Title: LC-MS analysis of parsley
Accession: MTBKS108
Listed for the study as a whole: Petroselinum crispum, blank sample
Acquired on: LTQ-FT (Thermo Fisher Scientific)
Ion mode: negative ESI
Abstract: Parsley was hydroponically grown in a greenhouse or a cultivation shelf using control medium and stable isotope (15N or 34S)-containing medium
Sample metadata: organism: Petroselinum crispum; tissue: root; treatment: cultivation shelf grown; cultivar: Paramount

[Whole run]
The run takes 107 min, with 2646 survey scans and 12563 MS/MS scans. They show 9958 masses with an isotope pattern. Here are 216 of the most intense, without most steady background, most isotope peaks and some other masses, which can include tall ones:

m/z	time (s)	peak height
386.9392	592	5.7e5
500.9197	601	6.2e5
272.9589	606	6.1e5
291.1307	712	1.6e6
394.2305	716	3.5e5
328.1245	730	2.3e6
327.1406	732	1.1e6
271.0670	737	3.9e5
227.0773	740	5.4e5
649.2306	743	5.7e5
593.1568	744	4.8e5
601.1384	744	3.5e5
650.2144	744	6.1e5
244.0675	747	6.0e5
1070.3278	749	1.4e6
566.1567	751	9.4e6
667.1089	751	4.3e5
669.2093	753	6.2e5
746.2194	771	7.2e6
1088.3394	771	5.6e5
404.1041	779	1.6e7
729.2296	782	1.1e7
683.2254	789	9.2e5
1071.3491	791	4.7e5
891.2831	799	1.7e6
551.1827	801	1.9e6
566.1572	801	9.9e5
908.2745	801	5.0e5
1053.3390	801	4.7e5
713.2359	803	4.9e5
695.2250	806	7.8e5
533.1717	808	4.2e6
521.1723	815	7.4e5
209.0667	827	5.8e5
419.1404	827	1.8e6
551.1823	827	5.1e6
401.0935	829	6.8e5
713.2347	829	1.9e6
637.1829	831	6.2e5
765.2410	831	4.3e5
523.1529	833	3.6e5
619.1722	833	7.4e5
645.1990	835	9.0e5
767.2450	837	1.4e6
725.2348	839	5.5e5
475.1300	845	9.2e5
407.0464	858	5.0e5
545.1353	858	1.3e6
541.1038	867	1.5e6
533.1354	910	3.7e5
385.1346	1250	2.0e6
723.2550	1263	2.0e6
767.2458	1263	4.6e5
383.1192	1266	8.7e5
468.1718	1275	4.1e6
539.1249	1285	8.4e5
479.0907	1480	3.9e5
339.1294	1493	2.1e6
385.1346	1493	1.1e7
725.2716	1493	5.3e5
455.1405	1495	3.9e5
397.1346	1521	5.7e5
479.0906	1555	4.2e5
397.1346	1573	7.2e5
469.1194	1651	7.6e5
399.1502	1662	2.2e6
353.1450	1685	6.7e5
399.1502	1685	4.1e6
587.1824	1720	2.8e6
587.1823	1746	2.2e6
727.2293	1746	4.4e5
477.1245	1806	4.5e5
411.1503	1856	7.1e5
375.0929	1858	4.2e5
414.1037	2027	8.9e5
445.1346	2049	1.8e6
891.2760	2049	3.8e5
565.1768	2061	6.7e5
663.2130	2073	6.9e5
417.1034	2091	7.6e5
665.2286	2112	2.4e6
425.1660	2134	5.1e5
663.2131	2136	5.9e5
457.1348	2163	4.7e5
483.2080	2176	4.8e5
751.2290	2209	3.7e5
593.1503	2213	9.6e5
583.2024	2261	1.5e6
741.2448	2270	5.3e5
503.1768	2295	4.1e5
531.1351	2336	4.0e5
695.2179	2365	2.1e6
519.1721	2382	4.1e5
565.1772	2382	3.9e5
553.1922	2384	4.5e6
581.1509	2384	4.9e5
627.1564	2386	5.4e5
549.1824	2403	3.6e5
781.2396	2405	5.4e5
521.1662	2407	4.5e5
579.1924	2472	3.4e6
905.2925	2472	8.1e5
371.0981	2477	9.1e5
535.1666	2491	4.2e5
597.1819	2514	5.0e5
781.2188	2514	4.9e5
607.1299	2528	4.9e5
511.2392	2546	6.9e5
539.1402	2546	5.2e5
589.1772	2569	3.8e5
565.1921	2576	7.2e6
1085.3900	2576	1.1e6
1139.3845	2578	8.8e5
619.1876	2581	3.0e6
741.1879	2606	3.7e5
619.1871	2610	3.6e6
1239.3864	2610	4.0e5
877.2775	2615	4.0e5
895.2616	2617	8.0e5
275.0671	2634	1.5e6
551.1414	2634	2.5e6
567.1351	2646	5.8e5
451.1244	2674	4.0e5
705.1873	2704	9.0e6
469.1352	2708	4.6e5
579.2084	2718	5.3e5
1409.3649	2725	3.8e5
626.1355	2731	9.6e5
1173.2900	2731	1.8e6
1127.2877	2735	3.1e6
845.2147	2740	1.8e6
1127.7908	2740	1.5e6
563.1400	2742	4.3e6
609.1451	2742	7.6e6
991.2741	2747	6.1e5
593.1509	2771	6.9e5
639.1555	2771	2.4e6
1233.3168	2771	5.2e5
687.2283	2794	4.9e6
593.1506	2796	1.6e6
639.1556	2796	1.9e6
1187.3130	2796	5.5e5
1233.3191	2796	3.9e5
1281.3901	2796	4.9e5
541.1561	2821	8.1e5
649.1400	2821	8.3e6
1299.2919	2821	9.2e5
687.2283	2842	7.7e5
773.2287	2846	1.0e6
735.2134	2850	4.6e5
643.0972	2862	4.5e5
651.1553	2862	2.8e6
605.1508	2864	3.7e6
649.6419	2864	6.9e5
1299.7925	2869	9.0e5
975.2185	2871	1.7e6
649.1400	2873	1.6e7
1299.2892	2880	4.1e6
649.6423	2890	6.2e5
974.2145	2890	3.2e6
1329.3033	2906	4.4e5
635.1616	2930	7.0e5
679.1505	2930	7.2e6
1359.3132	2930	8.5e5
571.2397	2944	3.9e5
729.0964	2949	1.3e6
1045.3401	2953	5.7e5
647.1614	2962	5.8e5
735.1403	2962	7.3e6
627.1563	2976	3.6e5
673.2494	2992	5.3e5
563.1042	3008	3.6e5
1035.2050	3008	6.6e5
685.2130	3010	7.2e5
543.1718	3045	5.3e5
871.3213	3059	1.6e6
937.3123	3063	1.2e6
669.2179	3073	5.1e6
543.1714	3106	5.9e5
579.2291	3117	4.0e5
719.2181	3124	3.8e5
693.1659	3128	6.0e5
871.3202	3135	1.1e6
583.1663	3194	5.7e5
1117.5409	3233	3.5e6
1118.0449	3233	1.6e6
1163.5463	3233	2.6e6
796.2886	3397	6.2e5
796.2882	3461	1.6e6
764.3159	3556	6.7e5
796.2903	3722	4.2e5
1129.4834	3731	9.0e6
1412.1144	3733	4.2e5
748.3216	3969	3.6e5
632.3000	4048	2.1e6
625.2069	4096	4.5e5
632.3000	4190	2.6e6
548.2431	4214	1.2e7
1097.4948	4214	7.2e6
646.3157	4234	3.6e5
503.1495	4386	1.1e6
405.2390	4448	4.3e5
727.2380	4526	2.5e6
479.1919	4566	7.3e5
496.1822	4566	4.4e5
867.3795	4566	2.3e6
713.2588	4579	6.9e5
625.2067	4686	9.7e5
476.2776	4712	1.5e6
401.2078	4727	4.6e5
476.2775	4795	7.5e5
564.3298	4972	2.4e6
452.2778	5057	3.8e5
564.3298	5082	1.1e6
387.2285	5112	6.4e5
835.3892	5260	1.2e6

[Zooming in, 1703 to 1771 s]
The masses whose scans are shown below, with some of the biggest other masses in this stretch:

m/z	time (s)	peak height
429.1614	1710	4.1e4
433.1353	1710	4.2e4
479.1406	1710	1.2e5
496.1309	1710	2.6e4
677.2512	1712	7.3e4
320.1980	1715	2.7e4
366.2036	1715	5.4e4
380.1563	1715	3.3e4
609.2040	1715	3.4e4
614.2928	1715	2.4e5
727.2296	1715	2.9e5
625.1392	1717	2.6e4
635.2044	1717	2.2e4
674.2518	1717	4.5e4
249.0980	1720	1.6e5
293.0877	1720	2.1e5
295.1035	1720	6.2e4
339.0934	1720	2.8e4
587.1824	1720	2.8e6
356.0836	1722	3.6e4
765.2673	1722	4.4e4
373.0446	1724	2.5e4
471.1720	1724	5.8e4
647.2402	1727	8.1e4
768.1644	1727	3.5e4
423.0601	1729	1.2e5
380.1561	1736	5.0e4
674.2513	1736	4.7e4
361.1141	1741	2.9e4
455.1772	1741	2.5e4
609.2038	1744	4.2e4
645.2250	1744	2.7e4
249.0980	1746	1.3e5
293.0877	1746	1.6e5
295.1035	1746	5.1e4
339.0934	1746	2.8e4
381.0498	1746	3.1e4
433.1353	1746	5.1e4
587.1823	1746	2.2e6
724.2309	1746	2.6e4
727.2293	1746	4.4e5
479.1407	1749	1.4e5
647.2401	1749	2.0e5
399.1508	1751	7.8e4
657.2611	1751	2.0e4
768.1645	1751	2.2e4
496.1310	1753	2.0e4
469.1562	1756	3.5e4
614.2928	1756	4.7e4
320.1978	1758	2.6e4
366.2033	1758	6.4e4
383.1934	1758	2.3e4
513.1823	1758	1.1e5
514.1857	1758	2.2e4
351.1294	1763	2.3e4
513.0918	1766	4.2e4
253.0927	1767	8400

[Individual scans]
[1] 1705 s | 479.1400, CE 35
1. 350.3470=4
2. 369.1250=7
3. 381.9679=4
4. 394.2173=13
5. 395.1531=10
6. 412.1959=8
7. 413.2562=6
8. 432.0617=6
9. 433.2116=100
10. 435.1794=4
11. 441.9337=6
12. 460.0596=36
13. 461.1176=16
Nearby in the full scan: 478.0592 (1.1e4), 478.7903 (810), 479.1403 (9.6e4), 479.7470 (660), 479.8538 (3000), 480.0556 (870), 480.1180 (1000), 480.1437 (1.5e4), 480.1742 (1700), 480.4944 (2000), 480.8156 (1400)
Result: Tentative composition C24H23N4O5S-. Much of the strong signal is not assigned to this ion.

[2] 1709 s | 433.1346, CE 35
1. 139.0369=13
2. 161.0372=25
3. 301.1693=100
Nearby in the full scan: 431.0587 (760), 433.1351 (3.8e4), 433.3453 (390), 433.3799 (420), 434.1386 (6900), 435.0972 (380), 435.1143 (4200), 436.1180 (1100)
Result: Comes out with scan 1, and together they fit one molecule, C23H22N4O3S, as [M+HCOO]- there and [M-H]- here. From this scan alone: The ion is C18H25O12-. A better scan would help confirm this. Much of the strong signal is not assigned to this ion.

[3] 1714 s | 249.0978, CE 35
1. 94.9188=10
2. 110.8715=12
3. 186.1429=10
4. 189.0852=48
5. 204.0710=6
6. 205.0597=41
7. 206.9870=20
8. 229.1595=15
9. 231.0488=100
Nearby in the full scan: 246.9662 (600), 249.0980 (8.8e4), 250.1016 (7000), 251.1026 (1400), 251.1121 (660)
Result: Tentative composition C10H17O7-. Much of the strong signal is not assigned to this ion.

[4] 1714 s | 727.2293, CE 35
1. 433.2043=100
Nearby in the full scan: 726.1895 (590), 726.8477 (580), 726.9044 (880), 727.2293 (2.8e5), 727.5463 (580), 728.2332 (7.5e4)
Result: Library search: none. Candidate ion formulas, none certain: C23H44N4O20P- 0.73.

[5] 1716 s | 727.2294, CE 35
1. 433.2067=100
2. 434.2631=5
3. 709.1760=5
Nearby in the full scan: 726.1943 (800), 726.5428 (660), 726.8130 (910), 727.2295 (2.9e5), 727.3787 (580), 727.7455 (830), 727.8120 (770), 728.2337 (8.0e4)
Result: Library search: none. Candidate ion formulas, none certain: C23H44N4O20P- 0.74.

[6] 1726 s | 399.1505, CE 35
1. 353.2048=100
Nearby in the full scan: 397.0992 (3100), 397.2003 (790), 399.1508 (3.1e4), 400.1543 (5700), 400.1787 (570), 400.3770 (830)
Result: Tentative composition C15H27O12-. This ion alone may not settle the call. Much of the strong signal is not assigned to this ion.

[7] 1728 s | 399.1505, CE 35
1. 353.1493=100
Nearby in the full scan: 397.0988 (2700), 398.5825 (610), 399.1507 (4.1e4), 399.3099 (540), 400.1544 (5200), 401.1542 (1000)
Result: Tentative composition C15H27O12-. This ion alone may not settle the call.

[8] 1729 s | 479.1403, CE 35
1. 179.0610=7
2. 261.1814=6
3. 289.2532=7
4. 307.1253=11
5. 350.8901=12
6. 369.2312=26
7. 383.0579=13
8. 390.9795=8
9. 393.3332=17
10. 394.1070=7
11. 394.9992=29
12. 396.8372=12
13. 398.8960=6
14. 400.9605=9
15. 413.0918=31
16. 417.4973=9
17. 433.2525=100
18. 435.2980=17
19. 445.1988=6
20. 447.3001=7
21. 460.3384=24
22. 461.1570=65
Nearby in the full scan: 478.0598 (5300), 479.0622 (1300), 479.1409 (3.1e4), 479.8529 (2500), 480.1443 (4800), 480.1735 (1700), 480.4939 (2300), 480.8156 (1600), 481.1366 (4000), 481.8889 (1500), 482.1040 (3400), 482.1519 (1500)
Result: Tentative composition C19H27O14-. This ion alone may not settle the call. Much of the strong signal is not assigned to this ion.

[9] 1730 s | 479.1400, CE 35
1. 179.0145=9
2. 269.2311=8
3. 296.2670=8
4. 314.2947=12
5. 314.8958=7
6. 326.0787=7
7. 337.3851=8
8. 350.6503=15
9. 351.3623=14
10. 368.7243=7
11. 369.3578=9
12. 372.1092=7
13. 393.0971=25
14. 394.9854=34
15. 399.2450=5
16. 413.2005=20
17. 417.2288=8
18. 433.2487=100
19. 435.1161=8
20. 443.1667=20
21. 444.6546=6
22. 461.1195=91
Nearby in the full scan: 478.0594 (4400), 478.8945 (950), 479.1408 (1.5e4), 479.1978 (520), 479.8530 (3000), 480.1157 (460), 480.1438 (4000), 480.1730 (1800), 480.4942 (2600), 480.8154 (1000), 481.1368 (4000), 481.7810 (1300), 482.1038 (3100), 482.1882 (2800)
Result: Tentative composition C19H27O14-. This ion alone may not settle the call. Much of the strong signal is not assigned to this ion.

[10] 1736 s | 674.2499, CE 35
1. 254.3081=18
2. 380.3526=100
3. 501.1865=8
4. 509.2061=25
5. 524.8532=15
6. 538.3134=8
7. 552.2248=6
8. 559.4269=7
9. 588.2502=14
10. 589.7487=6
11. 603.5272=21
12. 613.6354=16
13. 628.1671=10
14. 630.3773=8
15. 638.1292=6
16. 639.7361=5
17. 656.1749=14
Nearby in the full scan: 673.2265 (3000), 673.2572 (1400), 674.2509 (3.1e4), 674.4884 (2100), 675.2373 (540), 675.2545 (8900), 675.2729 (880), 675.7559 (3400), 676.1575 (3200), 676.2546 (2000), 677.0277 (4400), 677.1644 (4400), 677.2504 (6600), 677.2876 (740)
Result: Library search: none. Candidate ion formulas, none certain: C30H46NO12P2- 0.12. Losses from the precursor: C3H2O3 to 588.2502.

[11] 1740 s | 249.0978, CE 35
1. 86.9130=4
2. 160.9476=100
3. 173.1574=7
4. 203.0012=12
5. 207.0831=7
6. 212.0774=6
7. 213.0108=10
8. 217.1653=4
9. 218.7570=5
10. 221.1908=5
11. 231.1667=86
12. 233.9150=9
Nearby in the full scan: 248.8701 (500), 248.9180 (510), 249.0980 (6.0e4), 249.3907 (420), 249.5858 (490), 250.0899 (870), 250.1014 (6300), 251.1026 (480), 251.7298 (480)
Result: Tentative composition C10H17O7-. Much of the strong signal is not assigned to this ion.

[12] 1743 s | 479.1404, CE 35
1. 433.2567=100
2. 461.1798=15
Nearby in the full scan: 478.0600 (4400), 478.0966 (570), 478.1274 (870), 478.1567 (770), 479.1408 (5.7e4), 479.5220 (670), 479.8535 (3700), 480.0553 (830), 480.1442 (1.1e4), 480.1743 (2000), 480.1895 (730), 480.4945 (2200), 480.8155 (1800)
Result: Tentative composition C19H27O14-. This ion alone may not settle the call. Much of the strong signal is not assigned to this ion.

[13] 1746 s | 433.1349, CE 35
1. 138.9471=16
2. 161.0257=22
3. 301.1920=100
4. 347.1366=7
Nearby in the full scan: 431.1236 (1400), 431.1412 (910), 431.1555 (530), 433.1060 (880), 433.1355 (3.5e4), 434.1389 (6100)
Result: Tentative composition C18H25O12-. A better scan would help confirm this. Much of the strong signal is not assigned to this ion.

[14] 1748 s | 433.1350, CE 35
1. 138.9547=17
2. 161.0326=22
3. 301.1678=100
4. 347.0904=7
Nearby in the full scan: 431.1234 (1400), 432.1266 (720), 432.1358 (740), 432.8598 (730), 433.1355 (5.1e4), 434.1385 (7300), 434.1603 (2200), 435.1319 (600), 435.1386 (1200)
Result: Tentative composition C18H25O12-. A better scan would help confirm this.

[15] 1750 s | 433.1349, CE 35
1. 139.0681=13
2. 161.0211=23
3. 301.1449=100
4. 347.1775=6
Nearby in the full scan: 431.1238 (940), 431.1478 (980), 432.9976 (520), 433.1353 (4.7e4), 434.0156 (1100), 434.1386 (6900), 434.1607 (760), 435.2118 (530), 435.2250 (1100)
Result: Tentative composition C18H25O12-. A better scan would help confirm this. Much of the strong signal is not assigned to this ion.

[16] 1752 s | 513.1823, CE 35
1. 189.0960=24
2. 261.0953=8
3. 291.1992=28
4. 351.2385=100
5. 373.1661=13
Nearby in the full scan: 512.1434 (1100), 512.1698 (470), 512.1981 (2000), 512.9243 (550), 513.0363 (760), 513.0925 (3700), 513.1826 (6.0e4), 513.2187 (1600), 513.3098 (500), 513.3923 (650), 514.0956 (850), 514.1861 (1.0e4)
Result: The ion is C20H33O15-. A better scan would help confirm this. Much of the strong signal is not assigned to this ion.

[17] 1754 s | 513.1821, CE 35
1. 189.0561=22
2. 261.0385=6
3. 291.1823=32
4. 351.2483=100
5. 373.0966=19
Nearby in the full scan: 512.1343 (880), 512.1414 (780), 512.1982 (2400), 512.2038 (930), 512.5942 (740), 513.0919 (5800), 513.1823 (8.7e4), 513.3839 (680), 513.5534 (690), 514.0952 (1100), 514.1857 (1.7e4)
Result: The ion is C20H33O15-. A better scan would help confirm this. Much of the strong signal is not assigned to this ion.

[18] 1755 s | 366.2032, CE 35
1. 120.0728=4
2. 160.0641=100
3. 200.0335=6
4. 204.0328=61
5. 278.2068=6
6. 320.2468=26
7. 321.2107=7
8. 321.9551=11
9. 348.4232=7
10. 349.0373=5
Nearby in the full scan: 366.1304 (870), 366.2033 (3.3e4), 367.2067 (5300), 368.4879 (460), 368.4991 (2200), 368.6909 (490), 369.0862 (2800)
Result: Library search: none. Candidate ion formulas, none certain: C18H28N3O5- 0.09.

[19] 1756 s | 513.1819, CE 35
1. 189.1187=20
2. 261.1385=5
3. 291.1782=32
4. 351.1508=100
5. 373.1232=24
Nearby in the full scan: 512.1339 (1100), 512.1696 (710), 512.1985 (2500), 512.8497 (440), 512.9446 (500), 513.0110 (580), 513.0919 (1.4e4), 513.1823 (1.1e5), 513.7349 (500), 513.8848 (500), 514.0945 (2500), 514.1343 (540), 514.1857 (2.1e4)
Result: The ion is C20H33O15-. A better scan would help confirm this.

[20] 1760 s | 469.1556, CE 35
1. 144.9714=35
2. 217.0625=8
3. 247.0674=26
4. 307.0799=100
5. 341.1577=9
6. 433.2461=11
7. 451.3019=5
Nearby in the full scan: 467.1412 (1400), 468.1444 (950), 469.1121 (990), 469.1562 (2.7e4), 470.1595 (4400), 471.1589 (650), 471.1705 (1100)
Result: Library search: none. Candidate ion formulas, none certain: C23H25N4O5S- 0.13.

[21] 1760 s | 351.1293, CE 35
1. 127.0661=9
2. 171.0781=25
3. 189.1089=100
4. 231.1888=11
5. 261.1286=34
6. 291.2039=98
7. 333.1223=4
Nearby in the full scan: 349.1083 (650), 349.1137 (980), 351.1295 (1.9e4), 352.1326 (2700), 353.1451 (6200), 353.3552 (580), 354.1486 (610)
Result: Tentative composition C14H23O10-. A better scan would help confirm this. Much of the strong signal is not assigned to this ion.

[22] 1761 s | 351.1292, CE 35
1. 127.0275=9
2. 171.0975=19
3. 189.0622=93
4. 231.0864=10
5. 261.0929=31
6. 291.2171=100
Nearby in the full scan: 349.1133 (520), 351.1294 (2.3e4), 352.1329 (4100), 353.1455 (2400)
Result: Tentative composition C14H23O10-. A better scan would help confirm this. Much of the strong signal is not assigned to this ion.

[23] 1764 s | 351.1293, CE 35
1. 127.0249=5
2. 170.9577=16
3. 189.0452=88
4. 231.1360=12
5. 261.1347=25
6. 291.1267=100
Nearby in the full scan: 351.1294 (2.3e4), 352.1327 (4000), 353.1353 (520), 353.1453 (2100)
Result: Tentative composition C14H23O10-. A better scan would help confirm this. Much of the strong signal is not assigned to this ion.

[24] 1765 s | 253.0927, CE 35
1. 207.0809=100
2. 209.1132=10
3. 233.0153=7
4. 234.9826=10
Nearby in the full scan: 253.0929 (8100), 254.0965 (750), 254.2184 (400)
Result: Tentative composition C9H17O8-. Much of the strong signal is not assigned to this ion.

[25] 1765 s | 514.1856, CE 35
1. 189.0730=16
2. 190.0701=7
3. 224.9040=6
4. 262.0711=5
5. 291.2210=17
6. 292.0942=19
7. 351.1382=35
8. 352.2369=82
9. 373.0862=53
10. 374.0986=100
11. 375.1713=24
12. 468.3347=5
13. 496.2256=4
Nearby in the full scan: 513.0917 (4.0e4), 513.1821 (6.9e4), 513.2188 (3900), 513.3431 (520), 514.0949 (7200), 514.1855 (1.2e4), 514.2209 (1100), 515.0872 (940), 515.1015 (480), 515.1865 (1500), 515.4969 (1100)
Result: The ion is C20H33O15-. What was isolated is the M+1 isotope of that ion.

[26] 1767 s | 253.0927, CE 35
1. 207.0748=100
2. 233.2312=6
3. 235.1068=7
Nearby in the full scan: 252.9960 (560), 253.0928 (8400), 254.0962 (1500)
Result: Tentative composition C9H17O8-. A better scan would help confirm this. Much of the strong signal is not assigned to this ion.

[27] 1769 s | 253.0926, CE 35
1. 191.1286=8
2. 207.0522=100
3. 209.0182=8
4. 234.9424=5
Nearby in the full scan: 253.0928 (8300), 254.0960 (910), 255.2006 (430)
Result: Tentative composition C9H17O8-. A better scan would help confirm this.

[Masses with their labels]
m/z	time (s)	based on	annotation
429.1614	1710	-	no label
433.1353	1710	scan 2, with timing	probably C18H25O12- (the spectrum may be mixed), though it may just be [M-H]- of the molecule that gives 479.1406 (tentatively C23H22N4O3S)
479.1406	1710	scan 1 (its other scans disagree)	tentatively C24H23N4O5S- (the spectrum may be mixed), which with 496.1309 fits [M+HCOO]- of C23H22N4O3S
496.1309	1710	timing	probably [M+NO3]- of the molecule that gives 479.1406 (tentatively C23H22N4O3S)
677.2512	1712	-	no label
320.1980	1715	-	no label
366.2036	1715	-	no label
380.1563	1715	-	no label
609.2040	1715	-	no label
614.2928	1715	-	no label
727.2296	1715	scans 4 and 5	no label
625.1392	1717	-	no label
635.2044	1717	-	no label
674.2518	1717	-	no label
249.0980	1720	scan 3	tentatively C10H17O7- (the spectrum may be mixed)
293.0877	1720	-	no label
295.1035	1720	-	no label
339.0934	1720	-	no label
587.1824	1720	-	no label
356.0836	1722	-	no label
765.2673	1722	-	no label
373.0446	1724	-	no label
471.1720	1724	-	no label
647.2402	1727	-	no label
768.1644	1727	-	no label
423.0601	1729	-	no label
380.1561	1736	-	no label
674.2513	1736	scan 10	no label
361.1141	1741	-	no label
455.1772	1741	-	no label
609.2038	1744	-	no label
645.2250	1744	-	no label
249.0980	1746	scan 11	tentatively C10H17O7- (the spectrum may be mixed)
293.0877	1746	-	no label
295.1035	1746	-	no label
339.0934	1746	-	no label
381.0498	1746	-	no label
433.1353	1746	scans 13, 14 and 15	tentatively C18H25O12- (the spectrum may be mixed)
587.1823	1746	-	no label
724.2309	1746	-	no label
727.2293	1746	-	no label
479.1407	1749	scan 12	tentatively C19H27O14- (the spectrum may be mixed)
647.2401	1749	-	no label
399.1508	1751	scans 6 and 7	tentatively C15H27O12- (the spectrum may be mixed)
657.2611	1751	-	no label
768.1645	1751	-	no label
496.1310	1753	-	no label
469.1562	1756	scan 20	no label
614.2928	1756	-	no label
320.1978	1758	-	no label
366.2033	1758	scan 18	no label
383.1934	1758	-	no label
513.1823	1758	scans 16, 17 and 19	probably C20H33O15- (the spectrum may be mixed)
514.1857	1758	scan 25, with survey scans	probably an isotope peak of 513.1823
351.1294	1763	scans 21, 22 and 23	tentatively C14H23O10- (the spectrum may be mixed)
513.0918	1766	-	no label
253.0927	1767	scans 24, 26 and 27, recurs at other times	tentatively C9H17O8- (the spectrum may be mixed) (perhaps background, or a peak's tail)

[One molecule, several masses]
- At 1710 s, 2 masses probably come from one molecule, C23H22N4O3S: 479.1406 [M+HCOO]- and 496.1309 [M+NO3]-.